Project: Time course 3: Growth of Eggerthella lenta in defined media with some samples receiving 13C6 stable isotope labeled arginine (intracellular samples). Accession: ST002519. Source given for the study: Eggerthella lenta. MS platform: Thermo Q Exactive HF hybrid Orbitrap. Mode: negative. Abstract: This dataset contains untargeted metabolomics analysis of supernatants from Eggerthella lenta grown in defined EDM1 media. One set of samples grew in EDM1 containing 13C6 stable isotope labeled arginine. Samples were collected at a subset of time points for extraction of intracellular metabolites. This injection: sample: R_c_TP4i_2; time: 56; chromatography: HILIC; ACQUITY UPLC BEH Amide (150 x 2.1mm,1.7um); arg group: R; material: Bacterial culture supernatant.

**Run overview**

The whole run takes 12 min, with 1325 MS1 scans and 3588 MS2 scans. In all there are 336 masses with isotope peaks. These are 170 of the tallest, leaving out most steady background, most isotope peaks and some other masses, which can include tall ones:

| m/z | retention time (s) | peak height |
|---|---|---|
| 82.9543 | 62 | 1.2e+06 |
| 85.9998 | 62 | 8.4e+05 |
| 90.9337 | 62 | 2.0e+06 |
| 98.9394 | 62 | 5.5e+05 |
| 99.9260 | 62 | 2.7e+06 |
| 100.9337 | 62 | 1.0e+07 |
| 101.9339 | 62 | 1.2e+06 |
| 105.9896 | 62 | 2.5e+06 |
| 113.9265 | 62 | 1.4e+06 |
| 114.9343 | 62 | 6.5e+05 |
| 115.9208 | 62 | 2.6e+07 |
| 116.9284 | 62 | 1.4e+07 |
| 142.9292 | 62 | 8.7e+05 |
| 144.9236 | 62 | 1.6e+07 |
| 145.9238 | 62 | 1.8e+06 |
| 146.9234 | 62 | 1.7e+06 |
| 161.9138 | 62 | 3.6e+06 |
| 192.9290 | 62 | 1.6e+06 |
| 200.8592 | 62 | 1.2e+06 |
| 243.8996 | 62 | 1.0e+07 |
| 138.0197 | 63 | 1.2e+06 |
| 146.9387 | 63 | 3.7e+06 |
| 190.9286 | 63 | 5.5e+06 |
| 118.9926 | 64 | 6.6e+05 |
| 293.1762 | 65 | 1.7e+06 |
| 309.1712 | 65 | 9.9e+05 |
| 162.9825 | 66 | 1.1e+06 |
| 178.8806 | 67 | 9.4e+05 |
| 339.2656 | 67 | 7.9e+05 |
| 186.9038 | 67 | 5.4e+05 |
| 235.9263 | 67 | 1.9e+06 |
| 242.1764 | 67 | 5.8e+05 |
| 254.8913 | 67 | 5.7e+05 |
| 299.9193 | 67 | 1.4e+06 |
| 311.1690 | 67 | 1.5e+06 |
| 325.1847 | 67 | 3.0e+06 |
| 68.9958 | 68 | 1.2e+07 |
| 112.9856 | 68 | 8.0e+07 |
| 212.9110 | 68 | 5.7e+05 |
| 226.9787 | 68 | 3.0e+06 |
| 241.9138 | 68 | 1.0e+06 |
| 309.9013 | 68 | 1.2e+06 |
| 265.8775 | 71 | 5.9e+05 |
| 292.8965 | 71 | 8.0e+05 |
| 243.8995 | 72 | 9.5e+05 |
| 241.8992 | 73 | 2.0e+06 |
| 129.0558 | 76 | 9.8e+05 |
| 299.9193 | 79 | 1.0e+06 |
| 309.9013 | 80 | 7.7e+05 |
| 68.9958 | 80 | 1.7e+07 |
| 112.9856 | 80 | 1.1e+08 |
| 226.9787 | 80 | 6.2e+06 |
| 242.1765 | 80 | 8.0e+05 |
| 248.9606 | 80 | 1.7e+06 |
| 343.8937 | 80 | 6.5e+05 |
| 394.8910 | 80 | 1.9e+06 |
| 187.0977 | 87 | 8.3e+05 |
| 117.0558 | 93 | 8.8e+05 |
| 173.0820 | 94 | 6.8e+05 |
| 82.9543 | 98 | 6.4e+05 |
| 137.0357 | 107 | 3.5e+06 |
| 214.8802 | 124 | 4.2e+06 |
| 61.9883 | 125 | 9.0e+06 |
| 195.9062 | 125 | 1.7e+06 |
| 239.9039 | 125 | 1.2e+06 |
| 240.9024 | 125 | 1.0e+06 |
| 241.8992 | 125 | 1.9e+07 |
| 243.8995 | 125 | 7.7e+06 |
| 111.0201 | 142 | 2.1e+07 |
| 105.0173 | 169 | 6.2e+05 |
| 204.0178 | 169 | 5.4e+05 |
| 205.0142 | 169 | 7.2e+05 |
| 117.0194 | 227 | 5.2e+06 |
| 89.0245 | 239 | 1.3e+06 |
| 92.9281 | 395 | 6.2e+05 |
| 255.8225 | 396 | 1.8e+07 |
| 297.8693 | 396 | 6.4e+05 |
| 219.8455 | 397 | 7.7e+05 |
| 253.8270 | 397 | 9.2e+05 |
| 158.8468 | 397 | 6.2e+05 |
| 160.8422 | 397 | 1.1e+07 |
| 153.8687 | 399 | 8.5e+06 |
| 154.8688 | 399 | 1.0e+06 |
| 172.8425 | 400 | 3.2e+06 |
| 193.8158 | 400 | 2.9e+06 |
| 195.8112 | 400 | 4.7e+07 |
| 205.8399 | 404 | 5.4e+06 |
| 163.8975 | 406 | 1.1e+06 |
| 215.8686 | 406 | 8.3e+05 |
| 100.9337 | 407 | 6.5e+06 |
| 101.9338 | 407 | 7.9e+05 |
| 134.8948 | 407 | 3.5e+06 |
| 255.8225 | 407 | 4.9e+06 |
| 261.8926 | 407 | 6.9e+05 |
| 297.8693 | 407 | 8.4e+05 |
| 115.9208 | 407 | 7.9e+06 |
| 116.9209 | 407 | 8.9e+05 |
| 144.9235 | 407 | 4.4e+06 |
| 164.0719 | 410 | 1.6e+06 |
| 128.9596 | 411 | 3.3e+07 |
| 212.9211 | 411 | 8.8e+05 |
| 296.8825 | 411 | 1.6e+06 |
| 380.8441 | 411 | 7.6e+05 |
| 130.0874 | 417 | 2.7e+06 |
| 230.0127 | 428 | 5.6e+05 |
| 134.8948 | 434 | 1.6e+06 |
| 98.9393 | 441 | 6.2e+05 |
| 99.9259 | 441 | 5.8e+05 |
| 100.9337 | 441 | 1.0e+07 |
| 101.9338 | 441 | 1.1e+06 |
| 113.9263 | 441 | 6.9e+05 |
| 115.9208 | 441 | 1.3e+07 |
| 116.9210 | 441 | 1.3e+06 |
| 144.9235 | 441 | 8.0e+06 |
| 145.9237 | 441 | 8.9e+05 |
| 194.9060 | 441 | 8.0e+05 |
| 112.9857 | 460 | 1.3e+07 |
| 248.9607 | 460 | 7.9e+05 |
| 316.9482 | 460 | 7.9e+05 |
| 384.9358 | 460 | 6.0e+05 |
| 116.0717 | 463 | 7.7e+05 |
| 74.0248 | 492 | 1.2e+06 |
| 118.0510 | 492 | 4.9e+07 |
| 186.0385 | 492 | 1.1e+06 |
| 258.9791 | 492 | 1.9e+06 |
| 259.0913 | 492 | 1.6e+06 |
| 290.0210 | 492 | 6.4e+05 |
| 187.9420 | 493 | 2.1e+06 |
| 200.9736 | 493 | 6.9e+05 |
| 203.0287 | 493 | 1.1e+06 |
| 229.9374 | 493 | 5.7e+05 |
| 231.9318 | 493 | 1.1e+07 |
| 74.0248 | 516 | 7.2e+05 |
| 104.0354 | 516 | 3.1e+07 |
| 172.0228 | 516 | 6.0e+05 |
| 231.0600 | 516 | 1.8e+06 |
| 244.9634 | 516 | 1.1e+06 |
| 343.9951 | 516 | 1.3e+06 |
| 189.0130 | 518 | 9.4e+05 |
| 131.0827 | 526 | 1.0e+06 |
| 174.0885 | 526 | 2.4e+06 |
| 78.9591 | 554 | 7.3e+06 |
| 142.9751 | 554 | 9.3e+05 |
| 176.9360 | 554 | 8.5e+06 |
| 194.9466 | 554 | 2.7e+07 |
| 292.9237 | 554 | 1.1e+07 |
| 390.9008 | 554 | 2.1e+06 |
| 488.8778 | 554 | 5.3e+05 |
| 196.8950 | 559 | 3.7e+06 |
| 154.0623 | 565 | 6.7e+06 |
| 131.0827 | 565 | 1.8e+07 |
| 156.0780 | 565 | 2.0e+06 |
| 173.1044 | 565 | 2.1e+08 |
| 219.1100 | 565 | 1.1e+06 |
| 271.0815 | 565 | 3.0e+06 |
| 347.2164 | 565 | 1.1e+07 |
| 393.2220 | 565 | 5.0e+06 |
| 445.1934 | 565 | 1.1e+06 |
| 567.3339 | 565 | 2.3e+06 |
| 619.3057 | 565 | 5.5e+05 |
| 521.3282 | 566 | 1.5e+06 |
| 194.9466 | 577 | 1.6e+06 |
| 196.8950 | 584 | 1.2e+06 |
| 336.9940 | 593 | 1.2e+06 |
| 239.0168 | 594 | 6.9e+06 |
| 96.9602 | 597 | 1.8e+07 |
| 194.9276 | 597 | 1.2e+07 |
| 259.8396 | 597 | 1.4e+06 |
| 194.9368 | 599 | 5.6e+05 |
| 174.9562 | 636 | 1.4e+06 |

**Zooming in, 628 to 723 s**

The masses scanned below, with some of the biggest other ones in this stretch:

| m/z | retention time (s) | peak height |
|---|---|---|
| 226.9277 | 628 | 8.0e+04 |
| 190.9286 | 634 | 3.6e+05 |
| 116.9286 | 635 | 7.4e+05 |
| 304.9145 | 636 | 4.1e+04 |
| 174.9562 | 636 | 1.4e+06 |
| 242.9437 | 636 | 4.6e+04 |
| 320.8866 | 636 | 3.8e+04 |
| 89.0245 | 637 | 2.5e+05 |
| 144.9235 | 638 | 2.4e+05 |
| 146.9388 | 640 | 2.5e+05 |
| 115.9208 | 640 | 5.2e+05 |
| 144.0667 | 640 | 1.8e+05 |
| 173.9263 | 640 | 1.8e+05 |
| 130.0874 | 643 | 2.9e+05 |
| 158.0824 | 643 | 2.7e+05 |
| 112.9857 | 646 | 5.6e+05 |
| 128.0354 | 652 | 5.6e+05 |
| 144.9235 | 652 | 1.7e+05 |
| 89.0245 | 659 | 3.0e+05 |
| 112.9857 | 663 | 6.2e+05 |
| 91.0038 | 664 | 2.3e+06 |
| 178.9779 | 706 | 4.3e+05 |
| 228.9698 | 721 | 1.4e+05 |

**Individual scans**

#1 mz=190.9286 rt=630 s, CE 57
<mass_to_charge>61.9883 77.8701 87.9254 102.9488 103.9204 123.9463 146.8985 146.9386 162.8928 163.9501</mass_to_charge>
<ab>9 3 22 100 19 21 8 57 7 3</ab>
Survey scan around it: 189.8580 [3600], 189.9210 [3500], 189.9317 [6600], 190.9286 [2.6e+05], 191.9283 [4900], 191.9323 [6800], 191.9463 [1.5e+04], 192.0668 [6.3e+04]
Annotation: Reads as inorganic or metal-containing ion.

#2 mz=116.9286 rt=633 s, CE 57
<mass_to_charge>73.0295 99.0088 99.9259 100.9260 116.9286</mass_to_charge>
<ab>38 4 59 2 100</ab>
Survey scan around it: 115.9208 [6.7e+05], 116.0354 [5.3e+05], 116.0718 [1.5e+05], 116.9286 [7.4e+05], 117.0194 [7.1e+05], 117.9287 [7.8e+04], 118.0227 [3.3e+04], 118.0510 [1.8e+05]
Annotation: No confident match or formula. The spectrum may be mixed.

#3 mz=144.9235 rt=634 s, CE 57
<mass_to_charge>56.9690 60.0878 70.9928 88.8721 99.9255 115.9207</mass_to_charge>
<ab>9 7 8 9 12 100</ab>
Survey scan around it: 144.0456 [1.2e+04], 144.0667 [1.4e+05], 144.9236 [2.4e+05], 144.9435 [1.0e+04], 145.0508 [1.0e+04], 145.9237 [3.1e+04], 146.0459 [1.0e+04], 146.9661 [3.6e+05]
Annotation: Reads as inorganic or metal-containing ion. This scan alone may not settle the call.

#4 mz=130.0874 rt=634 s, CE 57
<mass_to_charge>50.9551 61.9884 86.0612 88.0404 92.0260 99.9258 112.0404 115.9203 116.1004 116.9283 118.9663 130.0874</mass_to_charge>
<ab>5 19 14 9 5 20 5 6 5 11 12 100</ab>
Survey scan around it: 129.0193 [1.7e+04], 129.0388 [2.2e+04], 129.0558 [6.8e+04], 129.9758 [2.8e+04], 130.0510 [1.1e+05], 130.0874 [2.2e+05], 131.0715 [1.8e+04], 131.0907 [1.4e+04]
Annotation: Ion formula C6H12NO2-; adduct and structure open.

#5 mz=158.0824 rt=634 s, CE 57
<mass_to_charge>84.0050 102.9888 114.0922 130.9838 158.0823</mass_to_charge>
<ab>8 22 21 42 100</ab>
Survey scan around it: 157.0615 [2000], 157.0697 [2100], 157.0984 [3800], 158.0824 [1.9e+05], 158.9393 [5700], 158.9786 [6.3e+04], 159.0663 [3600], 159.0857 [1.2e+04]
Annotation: Ion C7H12NO3-, likely [M-H]- of C7H13NO3; structure open.

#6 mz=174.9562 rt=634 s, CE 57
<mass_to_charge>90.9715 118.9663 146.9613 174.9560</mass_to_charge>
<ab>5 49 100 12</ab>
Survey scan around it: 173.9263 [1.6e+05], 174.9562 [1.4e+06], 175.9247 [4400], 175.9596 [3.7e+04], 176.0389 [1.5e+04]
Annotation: Likely calcium adduct ion: CaC3H3O6-.

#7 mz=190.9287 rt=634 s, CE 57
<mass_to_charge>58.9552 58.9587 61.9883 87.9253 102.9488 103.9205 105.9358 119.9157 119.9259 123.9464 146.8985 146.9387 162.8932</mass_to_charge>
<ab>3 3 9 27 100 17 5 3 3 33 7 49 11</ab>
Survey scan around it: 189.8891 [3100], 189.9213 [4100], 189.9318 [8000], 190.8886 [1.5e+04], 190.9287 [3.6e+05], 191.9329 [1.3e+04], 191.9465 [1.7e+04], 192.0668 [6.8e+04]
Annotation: Reads as inorganic or metal-containing ion.

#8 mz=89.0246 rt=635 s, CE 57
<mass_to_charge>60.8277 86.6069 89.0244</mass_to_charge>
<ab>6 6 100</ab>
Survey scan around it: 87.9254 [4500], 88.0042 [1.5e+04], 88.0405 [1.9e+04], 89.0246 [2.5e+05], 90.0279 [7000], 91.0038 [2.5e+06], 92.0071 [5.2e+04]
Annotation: Ion formula probably C3H5O3-. This scan alone may not settle the call.

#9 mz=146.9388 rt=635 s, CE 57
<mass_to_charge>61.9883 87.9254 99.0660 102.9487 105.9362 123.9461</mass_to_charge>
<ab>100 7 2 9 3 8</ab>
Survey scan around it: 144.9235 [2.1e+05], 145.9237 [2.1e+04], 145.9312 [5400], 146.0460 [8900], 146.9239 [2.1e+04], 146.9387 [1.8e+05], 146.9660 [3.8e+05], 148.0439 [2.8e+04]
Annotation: Reads as inorganic or metal-containing ion. The spectrum may be mixed.

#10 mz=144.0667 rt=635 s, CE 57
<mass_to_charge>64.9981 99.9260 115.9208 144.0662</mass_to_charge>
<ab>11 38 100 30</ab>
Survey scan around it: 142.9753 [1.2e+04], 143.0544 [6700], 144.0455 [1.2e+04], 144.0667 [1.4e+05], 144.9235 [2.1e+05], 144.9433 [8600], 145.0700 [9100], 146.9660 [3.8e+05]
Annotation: Ion formula C6H10NO3-; adduct and structure open. Some main peaks are unassigned, so the spectrum may be mixed.

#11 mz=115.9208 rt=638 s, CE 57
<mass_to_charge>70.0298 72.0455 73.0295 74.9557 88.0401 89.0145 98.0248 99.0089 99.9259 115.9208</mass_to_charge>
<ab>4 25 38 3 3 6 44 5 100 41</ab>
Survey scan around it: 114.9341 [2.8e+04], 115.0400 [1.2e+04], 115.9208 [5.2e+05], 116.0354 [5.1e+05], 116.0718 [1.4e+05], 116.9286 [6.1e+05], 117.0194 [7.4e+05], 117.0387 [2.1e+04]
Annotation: Not annotated. The spectrum may be mixed.

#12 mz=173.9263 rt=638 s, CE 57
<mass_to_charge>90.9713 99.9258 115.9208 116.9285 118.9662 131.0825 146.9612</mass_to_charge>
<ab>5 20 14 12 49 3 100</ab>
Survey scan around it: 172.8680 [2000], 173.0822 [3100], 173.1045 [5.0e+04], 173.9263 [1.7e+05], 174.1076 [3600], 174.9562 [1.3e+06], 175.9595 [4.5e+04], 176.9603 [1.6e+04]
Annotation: Reads as inorganic or metal-containing ion.

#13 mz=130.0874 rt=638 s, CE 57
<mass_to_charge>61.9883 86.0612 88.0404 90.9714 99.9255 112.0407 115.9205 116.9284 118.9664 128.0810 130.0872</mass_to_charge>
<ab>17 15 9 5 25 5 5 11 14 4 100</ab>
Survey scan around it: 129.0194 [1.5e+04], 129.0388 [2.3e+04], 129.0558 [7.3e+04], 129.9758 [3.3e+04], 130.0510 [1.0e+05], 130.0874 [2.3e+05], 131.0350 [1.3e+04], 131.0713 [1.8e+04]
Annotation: Ion formula C6H12NO2-; adduct and structure open.

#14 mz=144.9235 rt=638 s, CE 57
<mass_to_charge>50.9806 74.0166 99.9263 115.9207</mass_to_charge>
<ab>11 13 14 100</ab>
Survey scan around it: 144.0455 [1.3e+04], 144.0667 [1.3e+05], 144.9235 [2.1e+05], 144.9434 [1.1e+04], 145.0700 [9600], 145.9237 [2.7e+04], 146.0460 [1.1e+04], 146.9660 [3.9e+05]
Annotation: Reads as inorganic or metal-containing ion. This scan alone may not settle the call.

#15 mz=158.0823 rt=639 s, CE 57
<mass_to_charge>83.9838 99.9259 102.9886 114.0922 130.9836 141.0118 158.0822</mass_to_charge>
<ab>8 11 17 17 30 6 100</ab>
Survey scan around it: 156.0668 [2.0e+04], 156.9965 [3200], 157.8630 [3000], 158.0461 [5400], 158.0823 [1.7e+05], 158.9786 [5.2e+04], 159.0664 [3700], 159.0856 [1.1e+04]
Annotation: Ion C7H12NO3-, likely [M-H]- of C7H13NO3; structure open.

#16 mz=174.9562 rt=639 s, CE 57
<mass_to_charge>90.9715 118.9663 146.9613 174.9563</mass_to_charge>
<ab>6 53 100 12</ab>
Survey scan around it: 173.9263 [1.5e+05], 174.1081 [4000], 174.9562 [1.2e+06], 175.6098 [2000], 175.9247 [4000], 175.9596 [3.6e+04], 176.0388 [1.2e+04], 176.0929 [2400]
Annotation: Likely calcium adduct ion: CaC3H3O6-.

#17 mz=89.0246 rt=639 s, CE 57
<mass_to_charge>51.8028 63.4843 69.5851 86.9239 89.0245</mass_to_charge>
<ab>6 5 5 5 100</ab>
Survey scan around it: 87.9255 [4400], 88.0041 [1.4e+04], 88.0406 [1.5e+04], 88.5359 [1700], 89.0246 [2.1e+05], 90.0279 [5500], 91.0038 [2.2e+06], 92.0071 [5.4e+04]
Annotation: Ion formula probably C3H5O3-. This scan alone may not settle the call.

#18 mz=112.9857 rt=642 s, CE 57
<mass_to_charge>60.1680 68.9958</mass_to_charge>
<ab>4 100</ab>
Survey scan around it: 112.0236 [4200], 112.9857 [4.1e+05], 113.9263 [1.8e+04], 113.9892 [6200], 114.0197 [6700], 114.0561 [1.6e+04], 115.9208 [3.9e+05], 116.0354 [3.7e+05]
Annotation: Likely Trifluoroacetic acid, O=C(O)C(F)(F)F (C2HF3O2, [M-H]-). This scan alone may not settle the call.
Assigned peaks:
  68.9958 = CF3- loss of CO2
Chance of each structure for C2HF3O2 [M-H]-:
  Trifluoroacetic acid, O=C(O)C(F)(F)F 0.77
  not listed 0.23

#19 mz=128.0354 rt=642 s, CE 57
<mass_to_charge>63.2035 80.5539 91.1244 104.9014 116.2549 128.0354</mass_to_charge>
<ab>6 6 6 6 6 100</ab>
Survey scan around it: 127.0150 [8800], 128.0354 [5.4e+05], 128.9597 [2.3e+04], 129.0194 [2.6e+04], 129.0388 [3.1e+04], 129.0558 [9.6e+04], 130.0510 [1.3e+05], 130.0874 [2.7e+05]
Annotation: Ion formula C5H6NO3-; adduct and structure open. This scan alone may not settle the call.

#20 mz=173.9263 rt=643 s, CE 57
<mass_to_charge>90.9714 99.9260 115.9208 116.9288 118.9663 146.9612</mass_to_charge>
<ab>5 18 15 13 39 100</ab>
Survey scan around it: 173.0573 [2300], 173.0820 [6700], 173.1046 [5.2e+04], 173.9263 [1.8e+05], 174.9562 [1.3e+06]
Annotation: Reads as inorganic or metal-containing ion.

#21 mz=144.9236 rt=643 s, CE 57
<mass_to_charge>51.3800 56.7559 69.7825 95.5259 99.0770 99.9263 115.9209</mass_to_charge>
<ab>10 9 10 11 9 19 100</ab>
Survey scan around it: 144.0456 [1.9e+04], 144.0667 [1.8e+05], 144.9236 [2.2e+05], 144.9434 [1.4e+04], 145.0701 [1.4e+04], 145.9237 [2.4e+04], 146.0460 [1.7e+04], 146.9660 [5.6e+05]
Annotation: Reads as inorganic or metal-containing ion.

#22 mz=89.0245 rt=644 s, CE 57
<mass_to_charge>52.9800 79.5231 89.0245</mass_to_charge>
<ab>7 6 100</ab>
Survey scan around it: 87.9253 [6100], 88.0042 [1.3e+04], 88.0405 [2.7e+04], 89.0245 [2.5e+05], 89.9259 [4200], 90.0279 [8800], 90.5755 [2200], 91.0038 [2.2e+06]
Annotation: Ion formula probably C3H5O3-. This scan alone may not settle the call.

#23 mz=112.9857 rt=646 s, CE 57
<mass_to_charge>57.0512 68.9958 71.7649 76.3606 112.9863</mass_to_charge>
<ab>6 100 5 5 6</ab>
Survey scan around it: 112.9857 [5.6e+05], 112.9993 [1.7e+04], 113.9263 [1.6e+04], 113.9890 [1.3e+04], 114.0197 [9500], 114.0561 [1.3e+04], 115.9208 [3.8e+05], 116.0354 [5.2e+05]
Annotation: Likely Trifluoroacetic acid, O=C(O)C(F)(F)F (C2HF3O2, [M-H]-).
Assigned peaks:
  68.9958 = CF3- loss of CO2
  112.9863 = C2F3O2- precursor
Chance of each structure for C2HF3O2 [M-H]-:
  Trifluoroacetic acid, O=C(O)C(F)(F)F 0.80
  not listed 0.20

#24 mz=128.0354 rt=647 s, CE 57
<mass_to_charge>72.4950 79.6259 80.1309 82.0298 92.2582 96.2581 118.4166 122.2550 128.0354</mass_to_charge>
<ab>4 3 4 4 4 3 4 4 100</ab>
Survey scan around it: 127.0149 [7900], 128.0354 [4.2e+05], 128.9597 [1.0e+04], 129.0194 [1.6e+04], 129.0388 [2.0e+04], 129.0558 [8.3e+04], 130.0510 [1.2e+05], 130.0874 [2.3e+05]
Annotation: Ion formula C5H6NO3-; adduct and structure open. This scan alone may not settle the call.

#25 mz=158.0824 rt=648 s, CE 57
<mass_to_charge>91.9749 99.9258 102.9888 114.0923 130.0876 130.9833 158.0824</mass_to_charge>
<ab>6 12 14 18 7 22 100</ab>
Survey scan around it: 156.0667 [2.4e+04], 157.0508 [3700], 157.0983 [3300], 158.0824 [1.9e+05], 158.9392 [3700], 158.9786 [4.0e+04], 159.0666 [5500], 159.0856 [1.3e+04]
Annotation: Ion C7H12NO3-, likely [M-H]- of C7H13NO3; structure open.

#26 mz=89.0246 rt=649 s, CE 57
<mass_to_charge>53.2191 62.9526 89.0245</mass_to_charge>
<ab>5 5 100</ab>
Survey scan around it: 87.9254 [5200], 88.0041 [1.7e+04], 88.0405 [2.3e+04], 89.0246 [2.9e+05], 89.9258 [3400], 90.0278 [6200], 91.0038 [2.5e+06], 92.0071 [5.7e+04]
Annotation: Ion formula C3H5O3-; adduct and structure open. This scan alone may not settle the call.

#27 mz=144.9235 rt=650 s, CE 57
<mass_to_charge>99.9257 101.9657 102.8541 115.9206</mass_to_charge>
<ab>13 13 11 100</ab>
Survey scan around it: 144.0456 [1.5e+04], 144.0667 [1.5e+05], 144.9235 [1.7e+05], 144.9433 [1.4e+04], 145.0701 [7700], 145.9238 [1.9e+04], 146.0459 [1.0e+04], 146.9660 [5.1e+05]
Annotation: Reads as inorganic or metal-containing ion.

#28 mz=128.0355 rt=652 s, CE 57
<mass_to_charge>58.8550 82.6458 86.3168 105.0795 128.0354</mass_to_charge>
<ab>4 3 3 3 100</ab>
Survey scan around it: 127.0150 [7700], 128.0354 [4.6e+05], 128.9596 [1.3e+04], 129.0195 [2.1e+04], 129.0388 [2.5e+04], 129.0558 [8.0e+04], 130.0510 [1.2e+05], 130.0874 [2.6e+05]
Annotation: Ion formula probably C5H6NO3-. This scan alone may not settle the call.

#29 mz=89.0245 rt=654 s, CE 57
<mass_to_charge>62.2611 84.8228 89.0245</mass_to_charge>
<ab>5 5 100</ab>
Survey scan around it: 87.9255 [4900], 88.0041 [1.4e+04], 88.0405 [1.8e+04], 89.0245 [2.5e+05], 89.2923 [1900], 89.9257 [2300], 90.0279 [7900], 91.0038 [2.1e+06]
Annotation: Ion formula C3H5O3-; adduct and structure open. This scan alone may not settle the call.

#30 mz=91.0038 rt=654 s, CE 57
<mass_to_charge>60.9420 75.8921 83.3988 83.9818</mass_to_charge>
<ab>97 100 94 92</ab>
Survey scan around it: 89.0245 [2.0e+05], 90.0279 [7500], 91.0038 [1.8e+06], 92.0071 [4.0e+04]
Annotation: Ion formula probably C2H3O4-. Some main peaks are unassigned, so the spectrum may be mixed.

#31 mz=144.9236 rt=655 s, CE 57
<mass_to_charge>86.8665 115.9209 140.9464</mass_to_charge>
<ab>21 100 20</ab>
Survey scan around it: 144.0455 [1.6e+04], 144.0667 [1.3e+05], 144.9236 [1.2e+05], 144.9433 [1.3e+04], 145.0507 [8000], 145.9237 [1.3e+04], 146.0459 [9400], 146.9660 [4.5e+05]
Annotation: Reads as inorganic or metal-containing ion. This scan alone may not settle the call.

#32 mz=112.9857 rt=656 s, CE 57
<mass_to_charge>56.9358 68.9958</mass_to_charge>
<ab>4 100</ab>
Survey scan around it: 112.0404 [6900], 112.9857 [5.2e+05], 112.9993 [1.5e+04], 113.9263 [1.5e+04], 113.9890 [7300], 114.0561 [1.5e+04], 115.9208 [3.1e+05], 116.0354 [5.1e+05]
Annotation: Likely Trifluoroacetic acid, O=C(O)C(F)(F)F (C2HF3O2, [M-H]-). This scan alone may not settle the call.
Assigned peaks:
  68.9958 = CF3- loss of CO2
Chance of each structure for C2HF3O2 [M-H]-:
  Trifluoroacetic acid, O=C(O)C(F)(F)F 0.76
  not listed 0.24

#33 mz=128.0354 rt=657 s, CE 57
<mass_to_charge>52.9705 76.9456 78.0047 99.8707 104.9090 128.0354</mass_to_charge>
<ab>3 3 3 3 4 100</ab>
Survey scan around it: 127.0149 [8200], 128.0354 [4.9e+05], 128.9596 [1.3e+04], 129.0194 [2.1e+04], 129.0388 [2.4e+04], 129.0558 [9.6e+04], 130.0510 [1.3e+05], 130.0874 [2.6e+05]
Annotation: Ion formula C5H6NO3-; adduct and structure open.

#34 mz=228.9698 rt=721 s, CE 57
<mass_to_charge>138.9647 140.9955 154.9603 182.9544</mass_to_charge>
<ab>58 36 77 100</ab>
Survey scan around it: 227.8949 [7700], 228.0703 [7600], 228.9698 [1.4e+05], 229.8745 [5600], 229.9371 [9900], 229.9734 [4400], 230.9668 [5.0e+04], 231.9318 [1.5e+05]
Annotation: Reads as inorganic or metal-containing ion.

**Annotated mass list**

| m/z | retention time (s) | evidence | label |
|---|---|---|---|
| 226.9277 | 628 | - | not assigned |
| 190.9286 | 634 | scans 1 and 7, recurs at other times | probably an inorganic or metal-containing ion (perhaps background, or a peak's tail) |
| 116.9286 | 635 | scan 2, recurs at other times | not assigned (perhaps background, or a peak's tail) |
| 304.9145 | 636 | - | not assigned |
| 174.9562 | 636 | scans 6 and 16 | probably a calcium adduct ion |
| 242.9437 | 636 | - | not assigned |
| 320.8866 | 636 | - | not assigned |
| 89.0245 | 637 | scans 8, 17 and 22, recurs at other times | tentatively C3H5O3- (perhaps background, or a peak's tail) |
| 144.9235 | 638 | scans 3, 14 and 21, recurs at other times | probably an inorganic or metal-containing ion (perhaps background, or a peak's tail) |
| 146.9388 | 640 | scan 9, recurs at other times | probably an inorganic or metal-containing ion (perhaps background, or a peak's tail) |
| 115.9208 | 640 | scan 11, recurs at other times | not assigned (perhaps background, or a peak's tail) |
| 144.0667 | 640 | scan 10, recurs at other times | probably C6H10NO3- (the spectrum may be mixed) (perhaps background, or a peak's tail) |
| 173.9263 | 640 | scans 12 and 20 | probably an inorganic or metal-containing ion |
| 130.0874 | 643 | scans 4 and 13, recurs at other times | probably C6H12NO2- (perhaps background, or a peak's tail) |
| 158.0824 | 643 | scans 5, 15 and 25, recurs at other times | probably C7H13NO3 [M-H]- (perhaps background, or a peak's tail) |
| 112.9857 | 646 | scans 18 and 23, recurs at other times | likely Trifluoroacetic acid, C2HF3O2 [M-H]-, usually a lab contaminant (perhaps background, or a peak's tail) |
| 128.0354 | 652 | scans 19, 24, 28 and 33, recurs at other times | probably C5H6NO3- (perhaps background, or a peak's tail) |
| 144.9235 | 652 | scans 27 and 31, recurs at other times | probably an inorganic or metal-containing ion (perhaps background, or a peak's tail) |
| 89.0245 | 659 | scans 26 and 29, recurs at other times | probably C3H5O3- (perhaps background, or a peak's tail) |
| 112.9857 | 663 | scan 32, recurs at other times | likely Trifluoroacetic acid, C2HF3O2 [M-H]-, usually a lab contaminant (perhaps background, or a peak's tail) |
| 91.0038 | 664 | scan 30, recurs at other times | tentatively C2H3O4- (the spectrum may be mixed) (perhaps background, or a peak's tail) |
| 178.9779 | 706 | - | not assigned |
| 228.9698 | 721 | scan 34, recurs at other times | probably an inorganic or metal-containing ion (perhaps background, or a peak's tail) |